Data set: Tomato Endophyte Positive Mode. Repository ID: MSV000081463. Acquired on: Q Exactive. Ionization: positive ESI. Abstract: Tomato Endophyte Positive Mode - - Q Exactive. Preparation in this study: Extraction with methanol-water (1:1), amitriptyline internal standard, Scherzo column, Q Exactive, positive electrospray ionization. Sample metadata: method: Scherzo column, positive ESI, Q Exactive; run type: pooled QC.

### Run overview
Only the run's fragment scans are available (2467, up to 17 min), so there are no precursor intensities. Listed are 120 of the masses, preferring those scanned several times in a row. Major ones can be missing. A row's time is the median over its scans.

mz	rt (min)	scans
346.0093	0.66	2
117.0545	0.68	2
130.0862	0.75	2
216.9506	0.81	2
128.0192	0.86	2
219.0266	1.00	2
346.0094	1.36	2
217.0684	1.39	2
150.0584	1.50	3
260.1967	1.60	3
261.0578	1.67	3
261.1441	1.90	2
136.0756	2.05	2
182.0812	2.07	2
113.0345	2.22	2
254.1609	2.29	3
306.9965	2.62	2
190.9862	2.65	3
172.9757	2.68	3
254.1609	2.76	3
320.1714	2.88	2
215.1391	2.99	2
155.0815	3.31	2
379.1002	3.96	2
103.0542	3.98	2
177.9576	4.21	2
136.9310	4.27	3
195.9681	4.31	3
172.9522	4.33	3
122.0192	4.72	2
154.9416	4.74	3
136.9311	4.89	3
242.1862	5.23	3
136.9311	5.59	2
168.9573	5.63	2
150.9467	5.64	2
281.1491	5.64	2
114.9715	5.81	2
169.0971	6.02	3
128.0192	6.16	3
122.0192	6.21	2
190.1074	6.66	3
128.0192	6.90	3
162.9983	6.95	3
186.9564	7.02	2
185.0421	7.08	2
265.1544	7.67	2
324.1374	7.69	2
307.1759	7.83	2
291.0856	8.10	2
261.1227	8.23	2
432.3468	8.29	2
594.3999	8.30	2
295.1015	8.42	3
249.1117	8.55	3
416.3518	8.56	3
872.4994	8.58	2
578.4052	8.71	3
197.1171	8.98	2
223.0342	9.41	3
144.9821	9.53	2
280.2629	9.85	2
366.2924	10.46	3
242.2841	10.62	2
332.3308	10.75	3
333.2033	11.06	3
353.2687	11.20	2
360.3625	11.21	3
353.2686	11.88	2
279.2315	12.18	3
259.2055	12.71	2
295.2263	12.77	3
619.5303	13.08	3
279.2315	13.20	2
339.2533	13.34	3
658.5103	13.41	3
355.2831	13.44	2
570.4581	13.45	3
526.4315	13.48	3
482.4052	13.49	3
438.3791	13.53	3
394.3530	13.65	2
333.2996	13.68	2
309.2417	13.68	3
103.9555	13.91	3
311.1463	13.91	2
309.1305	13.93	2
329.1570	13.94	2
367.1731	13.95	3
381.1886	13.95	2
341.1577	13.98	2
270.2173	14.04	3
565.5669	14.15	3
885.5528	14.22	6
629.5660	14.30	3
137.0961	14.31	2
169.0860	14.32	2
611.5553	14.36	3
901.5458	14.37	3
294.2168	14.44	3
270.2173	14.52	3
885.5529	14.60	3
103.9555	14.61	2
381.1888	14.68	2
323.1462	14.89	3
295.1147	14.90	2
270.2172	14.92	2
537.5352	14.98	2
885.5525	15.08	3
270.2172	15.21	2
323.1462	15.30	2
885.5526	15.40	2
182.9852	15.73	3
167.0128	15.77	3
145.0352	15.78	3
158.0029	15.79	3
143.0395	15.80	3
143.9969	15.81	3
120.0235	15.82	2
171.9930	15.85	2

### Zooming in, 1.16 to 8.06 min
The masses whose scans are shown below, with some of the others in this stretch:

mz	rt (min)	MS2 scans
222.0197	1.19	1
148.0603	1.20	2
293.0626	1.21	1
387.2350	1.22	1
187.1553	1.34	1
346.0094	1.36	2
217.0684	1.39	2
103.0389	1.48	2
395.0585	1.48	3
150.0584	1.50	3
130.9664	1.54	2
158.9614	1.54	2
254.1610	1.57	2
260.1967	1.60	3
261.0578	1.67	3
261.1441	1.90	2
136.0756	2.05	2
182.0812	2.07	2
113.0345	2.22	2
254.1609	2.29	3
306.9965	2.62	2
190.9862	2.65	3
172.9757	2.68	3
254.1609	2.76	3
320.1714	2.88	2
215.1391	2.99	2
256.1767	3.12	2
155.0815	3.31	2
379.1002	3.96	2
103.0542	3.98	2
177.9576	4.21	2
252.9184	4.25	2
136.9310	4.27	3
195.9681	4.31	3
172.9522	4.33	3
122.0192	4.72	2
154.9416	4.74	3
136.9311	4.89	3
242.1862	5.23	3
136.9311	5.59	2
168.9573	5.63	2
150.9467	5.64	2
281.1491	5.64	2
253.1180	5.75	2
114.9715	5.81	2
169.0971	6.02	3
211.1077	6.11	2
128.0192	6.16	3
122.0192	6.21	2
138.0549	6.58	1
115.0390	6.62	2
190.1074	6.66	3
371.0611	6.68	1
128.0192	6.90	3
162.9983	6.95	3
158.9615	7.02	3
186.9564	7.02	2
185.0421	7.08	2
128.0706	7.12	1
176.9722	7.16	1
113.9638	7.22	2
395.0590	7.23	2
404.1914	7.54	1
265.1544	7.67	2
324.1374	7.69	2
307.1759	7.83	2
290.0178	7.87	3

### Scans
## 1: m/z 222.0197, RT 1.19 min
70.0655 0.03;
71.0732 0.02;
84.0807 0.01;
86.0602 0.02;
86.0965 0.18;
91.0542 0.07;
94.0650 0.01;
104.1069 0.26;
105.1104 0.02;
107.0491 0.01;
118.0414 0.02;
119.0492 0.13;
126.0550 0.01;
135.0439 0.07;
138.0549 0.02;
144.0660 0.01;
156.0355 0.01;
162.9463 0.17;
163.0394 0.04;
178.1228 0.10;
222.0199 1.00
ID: Best ion formula, uncertain: C5H13KNO4S+. This scan alone may not settle the call.

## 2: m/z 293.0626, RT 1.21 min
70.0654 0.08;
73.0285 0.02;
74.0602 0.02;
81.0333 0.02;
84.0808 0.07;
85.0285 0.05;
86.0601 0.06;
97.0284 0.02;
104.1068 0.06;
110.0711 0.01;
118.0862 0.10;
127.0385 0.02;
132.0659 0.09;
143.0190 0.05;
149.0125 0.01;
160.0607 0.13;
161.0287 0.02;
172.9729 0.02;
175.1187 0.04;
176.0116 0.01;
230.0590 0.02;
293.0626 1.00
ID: Formula candidates: C10H17N2O4S2+, score 0.26. Low-mass fragments fit 160.0607 C6H10NO4+, 132.0659 C5H10NO3+, 118.0862 C5H12NO2+, 110.0711 C5H8N3+, 97.0284 C5H5O2+, 86.0601 C4H8NO+, 85.0285 C4H5O2+, 84.0808 C5H10N+, 81.0333 C5H5O+, 74.0602 C3H8NO+, 73.0285 C3H5O2+, 70.0654 C4H8N+. Possible markers: 84.0808 (lysine or pipecolate immonium), 70.0654 (proline immonium).

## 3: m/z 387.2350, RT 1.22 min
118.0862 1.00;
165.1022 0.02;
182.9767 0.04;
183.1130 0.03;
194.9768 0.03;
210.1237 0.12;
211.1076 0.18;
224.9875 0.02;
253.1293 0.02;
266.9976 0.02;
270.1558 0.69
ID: Low-mass fragments fit 118.0862 C5H12NO2+.

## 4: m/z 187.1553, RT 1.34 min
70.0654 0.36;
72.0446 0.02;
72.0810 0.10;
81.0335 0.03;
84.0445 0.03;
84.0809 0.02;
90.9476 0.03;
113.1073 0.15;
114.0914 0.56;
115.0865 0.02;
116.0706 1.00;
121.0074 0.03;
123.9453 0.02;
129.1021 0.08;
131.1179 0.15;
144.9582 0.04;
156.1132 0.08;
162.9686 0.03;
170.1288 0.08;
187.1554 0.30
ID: Likely formula C8H18N4O ([M+H]+, ion C8H19N4O+). Class: Carboxylic acids and derivatives. This scan alone may not settle the call.
Assigned peaks:
- 187.1554 precursor
- 170.1288 C8H16N3O+ (NH3 lost)
- 156.1132 C7H14N3O+ (CH5N lost)
- 131.1179 C6H15N2O+ (C2H4N2 lost)
- 129.1021 C6H13N2O+ (C2H6N2 lost)
- 114.0914 C6H12NO+ (C2H7N3 lost)
- 113.1073 C6H13N2+ (C2H6N2O lost)
- 72.0810 C4H10N+ (C4H9N3O lost)
- 70.0654 C4H8N+ (C4H11N3O lost)
Candidates for C8H18N4O [M+H]+, with the chance of each:
- CN=C(N)NCCCCNC(C)=O (in silico), p=0.11
- not listed, p=0.89

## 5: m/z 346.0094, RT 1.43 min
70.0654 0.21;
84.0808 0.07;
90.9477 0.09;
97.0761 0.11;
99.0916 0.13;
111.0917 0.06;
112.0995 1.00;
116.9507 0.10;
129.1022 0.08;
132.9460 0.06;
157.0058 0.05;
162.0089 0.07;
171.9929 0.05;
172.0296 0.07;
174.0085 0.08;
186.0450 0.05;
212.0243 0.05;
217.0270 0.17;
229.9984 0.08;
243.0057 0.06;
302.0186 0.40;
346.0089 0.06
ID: Neutral losses: CO2 to 302.0186. Low-mass fragments fit 129.1022 C6H13N2O+, 111.0917 C6H11N2+, 99.0916 C5H11N2+, 97.0761 C5H9N2+, 84.0808 C5H10N+, 70.0654 C4H8N+. Possible markers: 70.0654 (proline immonium).

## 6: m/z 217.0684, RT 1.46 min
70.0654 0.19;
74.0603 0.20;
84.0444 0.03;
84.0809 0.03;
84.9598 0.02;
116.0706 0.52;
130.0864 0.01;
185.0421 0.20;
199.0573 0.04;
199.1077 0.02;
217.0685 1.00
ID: Neutral losses: CH4O to 185.0421. Low-mass fragments fit 74.0603 C3H8NO+, 70.0654 C4H8N+. Possible markers: 70.0654 (proline immonium).

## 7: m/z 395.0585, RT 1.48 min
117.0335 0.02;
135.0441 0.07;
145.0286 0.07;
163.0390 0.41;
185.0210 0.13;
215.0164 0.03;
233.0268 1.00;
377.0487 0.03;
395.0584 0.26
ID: [M+Na]+ of C15H16O11; best candidate, uncertain: 2-O-caffeoylglucaric acid, O=C(C=Cc1ccc(O)c(O)c1)OC(C(=O)O)C(O)C(O)C(O)C(=O)O. Class: Organooxygen compounds.
Assigned peaks:
- 395.0584 precursor
- 233.0268 C6H10NaO8+ (C9H6O3 lost)
- 185.0210 C9H6NaO3+
- 163.0390 C9H7O3+
- 145.0286 C9H5O2+
- 135.0441 C8H7O2+
Candidates for C15H16O11 [M+Na]+, with the chance of each:
- 2-O-caffeoylglucaric acid, O=C(C=Cc1ccc(O)c(O)c1)OC(C(=O)O)C(O)C(O)C(O)C(=O)O, p=0.60
- O=C(C=Cc1ccc(O)c(O)c1)OC(=O)C(O)C(O)C(O)C(O)C(=O)O, p=0.04
- not listed, p=0.36

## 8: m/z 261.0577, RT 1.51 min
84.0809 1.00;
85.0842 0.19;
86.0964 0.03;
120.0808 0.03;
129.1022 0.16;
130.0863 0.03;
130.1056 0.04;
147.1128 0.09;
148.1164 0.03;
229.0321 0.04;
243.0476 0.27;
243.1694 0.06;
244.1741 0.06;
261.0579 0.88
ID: Neutral losses: H2O to 243.0476.

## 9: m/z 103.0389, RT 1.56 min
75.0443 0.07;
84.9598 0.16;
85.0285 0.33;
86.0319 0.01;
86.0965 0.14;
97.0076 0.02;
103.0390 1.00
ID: Neutral losses: H2O to 85.0285, CO to 75.0443. Low-mass fragments fit 85.0285 C4H5O2+, 75.0443 C3H7O2+.

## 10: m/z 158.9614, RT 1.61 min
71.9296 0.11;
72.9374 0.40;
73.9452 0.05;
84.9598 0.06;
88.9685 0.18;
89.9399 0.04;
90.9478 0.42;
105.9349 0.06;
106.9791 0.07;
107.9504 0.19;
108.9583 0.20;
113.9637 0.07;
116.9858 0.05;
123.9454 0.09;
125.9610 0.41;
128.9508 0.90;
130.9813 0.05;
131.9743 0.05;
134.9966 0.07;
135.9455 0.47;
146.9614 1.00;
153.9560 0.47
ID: Reads as salt cluster ion.

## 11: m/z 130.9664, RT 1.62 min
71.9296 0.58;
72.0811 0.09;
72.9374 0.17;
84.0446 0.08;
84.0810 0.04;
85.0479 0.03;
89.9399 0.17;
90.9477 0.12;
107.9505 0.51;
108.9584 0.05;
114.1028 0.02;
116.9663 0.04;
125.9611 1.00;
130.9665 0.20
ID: Reads as inorganic or metal-containing ion.

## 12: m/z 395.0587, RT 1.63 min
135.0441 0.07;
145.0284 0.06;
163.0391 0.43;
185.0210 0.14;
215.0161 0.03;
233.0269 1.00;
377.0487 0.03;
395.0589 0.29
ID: [M+Na]+ of C15H16O11; best candidate, uncertain: 2-O-caffeoylglucaric acid, O=C(C=Cc1ccc(O)c(O)c1)OC(C(=O)O)C(O)C(O)C(O)C(=O)O. Class: Organooxygen compounds.
Assigned peaks:
- 395.0589 precursor
- 233.0269 C6H10NaO8+ (C9H6O3 lost)
- 185.0210 C9H6NaO3+
- 163.0391 C9H7O3+
- 145.0284 C9H5O2+
- 135.0441 C8H7O2+
Candidates for C15H16O11 [M+Na]+, with the chance of each:
- 2-O-caffeoylglucaric acid, O=C(C=Cc1ccc(O)c(O)c1)OC(C(=O)O)C(O)C(O)C(O)C(=O)O, p=0.60
- O=C(C=Cc1ccc(O)c(O)c1)OC(=O)C(O)C(O)C(O)C(O)C(=O)O, p=0.04
- not listed, p=0.36

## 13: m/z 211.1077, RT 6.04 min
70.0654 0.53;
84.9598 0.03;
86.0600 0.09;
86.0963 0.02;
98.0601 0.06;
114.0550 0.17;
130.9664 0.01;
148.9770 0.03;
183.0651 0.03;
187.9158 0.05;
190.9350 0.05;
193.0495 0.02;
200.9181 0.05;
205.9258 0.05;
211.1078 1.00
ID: [M+H]+ of C10H14N2O3; a weak lead is Cyclic-Pro-hyp, O=C1C2CC(O)CN2C(=O)C2CCCN12 or something close to it. Class: Carboxylic acids and derivatives.
Assigned peaks:
- 211.1078 precursor
- 114.0550 C5H8NO2+ (C5H7NO lost)
- 98.0601 C5H8NO+ (C5H7NO2 lost)
- 86.0963 C5H12N+ (C5H3NO3 lost)
- 86.0600 C4H8NO+ (C6H7NO2 lost)
- 70.0654 C4H8N+ (C6H7NO3 lost)

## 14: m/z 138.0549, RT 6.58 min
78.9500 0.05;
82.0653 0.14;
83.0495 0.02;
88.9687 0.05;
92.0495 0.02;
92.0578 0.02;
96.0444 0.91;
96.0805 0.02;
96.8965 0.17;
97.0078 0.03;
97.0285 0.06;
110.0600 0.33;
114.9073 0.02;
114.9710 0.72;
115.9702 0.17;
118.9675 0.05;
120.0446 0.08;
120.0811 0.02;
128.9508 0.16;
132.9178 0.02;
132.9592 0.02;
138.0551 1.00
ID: Best ion formula, uncertain: C7H8NO2+. Possibly formed in the source.
Assigned peaks:
- 138.0551 precursor
- 120.0446 C7H6NO+ (H2O lost)
- 110.0600 C6H8NO+ (CO lost)
- 97.0285 C5H5O2+ (C2H3N lost)
- 96.0444 C5H6NO+ (C2H2O lost)
- 82.0653 C5H8N+ (C2O2 lost)

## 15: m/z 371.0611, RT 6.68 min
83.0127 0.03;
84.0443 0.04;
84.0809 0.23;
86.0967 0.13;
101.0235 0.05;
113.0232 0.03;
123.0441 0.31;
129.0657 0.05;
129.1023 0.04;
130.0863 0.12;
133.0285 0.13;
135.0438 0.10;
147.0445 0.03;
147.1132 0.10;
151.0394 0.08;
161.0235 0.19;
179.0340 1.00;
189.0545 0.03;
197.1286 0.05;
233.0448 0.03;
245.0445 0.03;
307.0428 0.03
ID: Formula candidates: C12H17N2NaO8P+, score 0.08. Low-mass fragments fit 147.1132 C6H15N2O2+, 130.0863 C6H12NO2+, 123.0441 C7H7O2+, 86.0967 C5H12N+, 84.0809 C5H10N+. Possible markers: 84.0809 (lysine or pipecolate immonium).

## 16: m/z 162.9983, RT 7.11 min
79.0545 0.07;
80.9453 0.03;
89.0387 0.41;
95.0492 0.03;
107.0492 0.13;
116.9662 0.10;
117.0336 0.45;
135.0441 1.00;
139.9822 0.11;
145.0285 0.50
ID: Reads as inorganic or metal-containing ion. This scan alone may not settle the call.

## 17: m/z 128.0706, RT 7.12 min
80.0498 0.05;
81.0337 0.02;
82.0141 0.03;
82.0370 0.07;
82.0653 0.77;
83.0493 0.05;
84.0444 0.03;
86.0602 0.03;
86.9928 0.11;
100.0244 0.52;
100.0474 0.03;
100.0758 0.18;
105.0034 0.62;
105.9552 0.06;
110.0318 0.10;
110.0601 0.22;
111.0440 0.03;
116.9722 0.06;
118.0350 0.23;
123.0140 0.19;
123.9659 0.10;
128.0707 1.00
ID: The ion is C6H10NO2+.

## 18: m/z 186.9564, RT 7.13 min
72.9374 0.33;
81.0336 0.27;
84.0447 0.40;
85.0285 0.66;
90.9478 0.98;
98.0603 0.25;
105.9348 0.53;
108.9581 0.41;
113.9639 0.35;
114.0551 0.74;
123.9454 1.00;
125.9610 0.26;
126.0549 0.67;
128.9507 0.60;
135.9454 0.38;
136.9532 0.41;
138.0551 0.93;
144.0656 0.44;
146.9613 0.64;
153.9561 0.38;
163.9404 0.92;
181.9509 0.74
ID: Reads as inorganic or metal-containing ion.

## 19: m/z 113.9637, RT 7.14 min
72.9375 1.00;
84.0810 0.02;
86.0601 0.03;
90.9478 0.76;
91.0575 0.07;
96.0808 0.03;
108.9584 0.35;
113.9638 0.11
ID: Likely iron adduct ion: FeC2H4NO+.

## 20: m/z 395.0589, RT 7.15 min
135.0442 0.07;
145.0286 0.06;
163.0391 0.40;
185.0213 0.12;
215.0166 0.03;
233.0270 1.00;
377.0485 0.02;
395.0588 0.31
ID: [M+Na]+ of C15H16O11; best candidate, uncertain: 2-O-caffeoylglucaric acid, O=C(C=Cc1ccc(O)c(O)c1)OC(C(=O)O)C(O)C(O)C(O)C(=O)O. Class: Organooxygen compounds.
Assigned peaks:
- 395.0588 precursor
- 233.0270 C6H10NaO8+ (C9H6O3 lost)
- 185.0213 C9H6NaO3+
- 163.0391 C9H7O3+
- 145.0286 C9H5O2+
- 135.0442 C8H7O2+
Candidates for C15H16O11 [M+Na]+, with the chance of each:
- 2-O-caffeoylglucaric acid, O=C(C=Cc1ccc(O)c(O)c1)OC(C(=O)O)C(O)C(O)C(O)C(=O)O, p=0.60
- O=C(C=Cc1ccc(O)c(O)c1)OC(=O)C(O)C(O)C(O)C(O)C(=O)O, p=0.04
- not listed, p=0.36

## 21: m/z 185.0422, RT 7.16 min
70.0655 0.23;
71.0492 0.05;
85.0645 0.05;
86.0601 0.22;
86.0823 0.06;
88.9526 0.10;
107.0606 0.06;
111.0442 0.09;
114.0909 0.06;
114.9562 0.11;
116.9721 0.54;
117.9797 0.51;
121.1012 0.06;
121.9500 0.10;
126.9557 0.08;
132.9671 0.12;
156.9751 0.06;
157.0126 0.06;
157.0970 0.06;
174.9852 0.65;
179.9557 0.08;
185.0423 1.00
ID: Low-mass fragments fit 85.0645 C5H9O+, 71.0492 C4H7O+.

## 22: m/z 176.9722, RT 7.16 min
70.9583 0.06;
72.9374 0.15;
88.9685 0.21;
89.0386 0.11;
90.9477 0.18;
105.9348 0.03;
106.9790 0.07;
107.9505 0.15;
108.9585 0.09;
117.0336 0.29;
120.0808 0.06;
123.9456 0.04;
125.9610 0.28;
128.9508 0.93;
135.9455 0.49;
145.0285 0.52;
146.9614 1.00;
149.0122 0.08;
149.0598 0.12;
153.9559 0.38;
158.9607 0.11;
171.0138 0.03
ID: Likely iron adduct ion: FeC4H6N2ONa+.

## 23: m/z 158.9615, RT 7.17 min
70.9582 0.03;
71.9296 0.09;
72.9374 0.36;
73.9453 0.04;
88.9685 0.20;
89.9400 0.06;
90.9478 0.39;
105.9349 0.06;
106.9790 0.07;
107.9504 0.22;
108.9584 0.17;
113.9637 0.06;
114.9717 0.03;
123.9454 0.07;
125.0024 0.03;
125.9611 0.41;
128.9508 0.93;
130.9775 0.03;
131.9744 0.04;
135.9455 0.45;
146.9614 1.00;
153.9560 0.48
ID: Reads as salt cluster ion.

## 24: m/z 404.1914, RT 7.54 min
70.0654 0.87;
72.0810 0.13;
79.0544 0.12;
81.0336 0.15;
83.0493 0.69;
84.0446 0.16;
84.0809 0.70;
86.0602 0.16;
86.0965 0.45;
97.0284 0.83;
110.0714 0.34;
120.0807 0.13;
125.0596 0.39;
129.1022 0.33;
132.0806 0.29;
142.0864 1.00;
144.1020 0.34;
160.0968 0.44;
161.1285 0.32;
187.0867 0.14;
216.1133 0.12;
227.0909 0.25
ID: Formula candidates: C19H26N5O5+, score 0.12. Low-mass fragments fit 161.1285 C7H17N2O2+, 160.0968 C7H14NO3+, 144.1020 C7H14NO2+, 142.0864 C7H12NO2+, 132.0806 C9H10N+, 129.1022 C6H13N2O+, 125.0596 C7H9O2+, 120.0807 C8H10N+, 110.0714 C5H8N3+, 97.0284 C5H5O2+, 86.0965 C5H12N+, 86.0602 C4H8NO+, 84.0809 C5H10N+, 84.0446 C4H6NO+, 83.0493 C5H7O+, 81.0336 C5H5O+, 79.0544 C6H7+, 72.0810 C4H10N+, 70.0654 C4H8N+. Possible markers: 110.0714 (histidine immonium), 86.0965 (leucine or isoleucine immonium), 84.0809 (lysine or pipecolate immonium).

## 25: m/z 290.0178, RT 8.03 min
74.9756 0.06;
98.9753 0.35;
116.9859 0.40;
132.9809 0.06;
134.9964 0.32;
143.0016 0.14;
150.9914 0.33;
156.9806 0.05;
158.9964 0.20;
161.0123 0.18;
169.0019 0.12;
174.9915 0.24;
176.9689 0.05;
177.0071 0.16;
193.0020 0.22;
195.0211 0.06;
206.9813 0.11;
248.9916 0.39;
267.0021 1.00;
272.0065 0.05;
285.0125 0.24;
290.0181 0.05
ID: Reads as metal adduct ion.

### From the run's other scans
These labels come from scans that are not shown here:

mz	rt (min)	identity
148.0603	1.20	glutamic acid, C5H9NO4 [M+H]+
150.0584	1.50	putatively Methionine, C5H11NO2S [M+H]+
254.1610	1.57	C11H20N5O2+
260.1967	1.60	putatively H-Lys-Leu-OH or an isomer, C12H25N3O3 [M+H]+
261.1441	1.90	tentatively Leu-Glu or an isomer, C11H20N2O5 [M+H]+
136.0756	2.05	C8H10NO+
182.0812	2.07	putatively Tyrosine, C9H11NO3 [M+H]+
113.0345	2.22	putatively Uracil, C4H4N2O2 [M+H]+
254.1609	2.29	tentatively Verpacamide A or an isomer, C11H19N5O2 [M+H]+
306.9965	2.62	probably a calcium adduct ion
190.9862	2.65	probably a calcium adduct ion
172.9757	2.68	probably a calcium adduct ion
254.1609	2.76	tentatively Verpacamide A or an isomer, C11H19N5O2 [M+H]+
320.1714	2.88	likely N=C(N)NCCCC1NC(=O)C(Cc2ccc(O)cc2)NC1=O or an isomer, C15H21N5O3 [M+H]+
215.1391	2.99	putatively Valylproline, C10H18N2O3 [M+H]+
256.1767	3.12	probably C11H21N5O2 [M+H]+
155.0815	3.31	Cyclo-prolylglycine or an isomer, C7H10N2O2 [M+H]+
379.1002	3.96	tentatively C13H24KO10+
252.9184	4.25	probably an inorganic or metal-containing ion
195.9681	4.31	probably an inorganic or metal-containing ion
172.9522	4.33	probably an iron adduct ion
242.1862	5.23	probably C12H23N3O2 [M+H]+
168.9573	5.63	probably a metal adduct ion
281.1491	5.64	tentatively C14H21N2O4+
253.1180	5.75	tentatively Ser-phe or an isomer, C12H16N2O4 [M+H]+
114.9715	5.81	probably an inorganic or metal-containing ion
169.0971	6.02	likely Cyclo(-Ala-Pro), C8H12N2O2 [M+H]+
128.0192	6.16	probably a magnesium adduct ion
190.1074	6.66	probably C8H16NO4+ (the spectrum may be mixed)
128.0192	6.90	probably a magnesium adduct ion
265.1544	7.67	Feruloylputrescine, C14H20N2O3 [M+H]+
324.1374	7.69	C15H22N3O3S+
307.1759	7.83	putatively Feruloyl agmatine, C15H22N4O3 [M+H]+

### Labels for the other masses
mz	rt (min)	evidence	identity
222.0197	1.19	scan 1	tentatively C5H13KNO4S+
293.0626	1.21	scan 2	unassigned
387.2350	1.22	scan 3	unassigned
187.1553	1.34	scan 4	probably C8H18N4O [M+H]+
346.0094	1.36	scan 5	unassigned
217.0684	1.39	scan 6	unassigned
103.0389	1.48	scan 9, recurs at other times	unassigned (perhaps background, or a peak's tail)
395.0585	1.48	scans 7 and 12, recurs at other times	tentatively 2-O-caffeoylglucaric acid, C15H16O11 [M+Na]+ (perhaps background, or a peak's tail)
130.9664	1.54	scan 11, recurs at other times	probably an inorganic or metal-containing ion (perhaps background, or a peak's tail)
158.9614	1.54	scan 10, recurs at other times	probably a salt cluster ion (perhaps background, or a peak's tail)
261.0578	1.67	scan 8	unassigned
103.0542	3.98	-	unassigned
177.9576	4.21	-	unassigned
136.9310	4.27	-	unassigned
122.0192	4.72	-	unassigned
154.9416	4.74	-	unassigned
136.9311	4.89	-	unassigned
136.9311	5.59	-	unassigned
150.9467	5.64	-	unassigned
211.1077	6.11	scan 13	tentatively Cyclic-Pro-hyp or an isomer, C10H14N2O3 [M+H]+
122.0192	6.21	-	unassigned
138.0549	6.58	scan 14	tentatively C7H8NO2+
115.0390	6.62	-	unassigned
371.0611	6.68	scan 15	unassigned
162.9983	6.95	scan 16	probably an inorganic or metal-containing ion
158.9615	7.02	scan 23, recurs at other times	probably a salt cluster ion (perhaps background, or a peak's tail)
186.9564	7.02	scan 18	probably an inorganic or metal-containing ion
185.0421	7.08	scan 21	unassigned
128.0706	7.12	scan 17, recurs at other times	probably C6H10NO2+ (perhaps background, or a peak's tail)
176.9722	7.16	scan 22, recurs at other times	probably an iron adduct ion (perhaps background, or a peak's tail)
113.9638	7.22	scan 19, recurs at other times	probably an iron adduct ion (perhaps background, or a peak's tail)
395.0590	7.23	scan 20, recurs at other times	tentatively 2-O-caffeoylglucaric acid, C15H16O11 [M+Na]+ (perhaps background, or a peak's tail)
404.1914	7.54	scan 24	unassigned
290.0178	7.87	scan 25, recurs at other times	probably a metal adduct ion (perhaps background, or a peak's tail)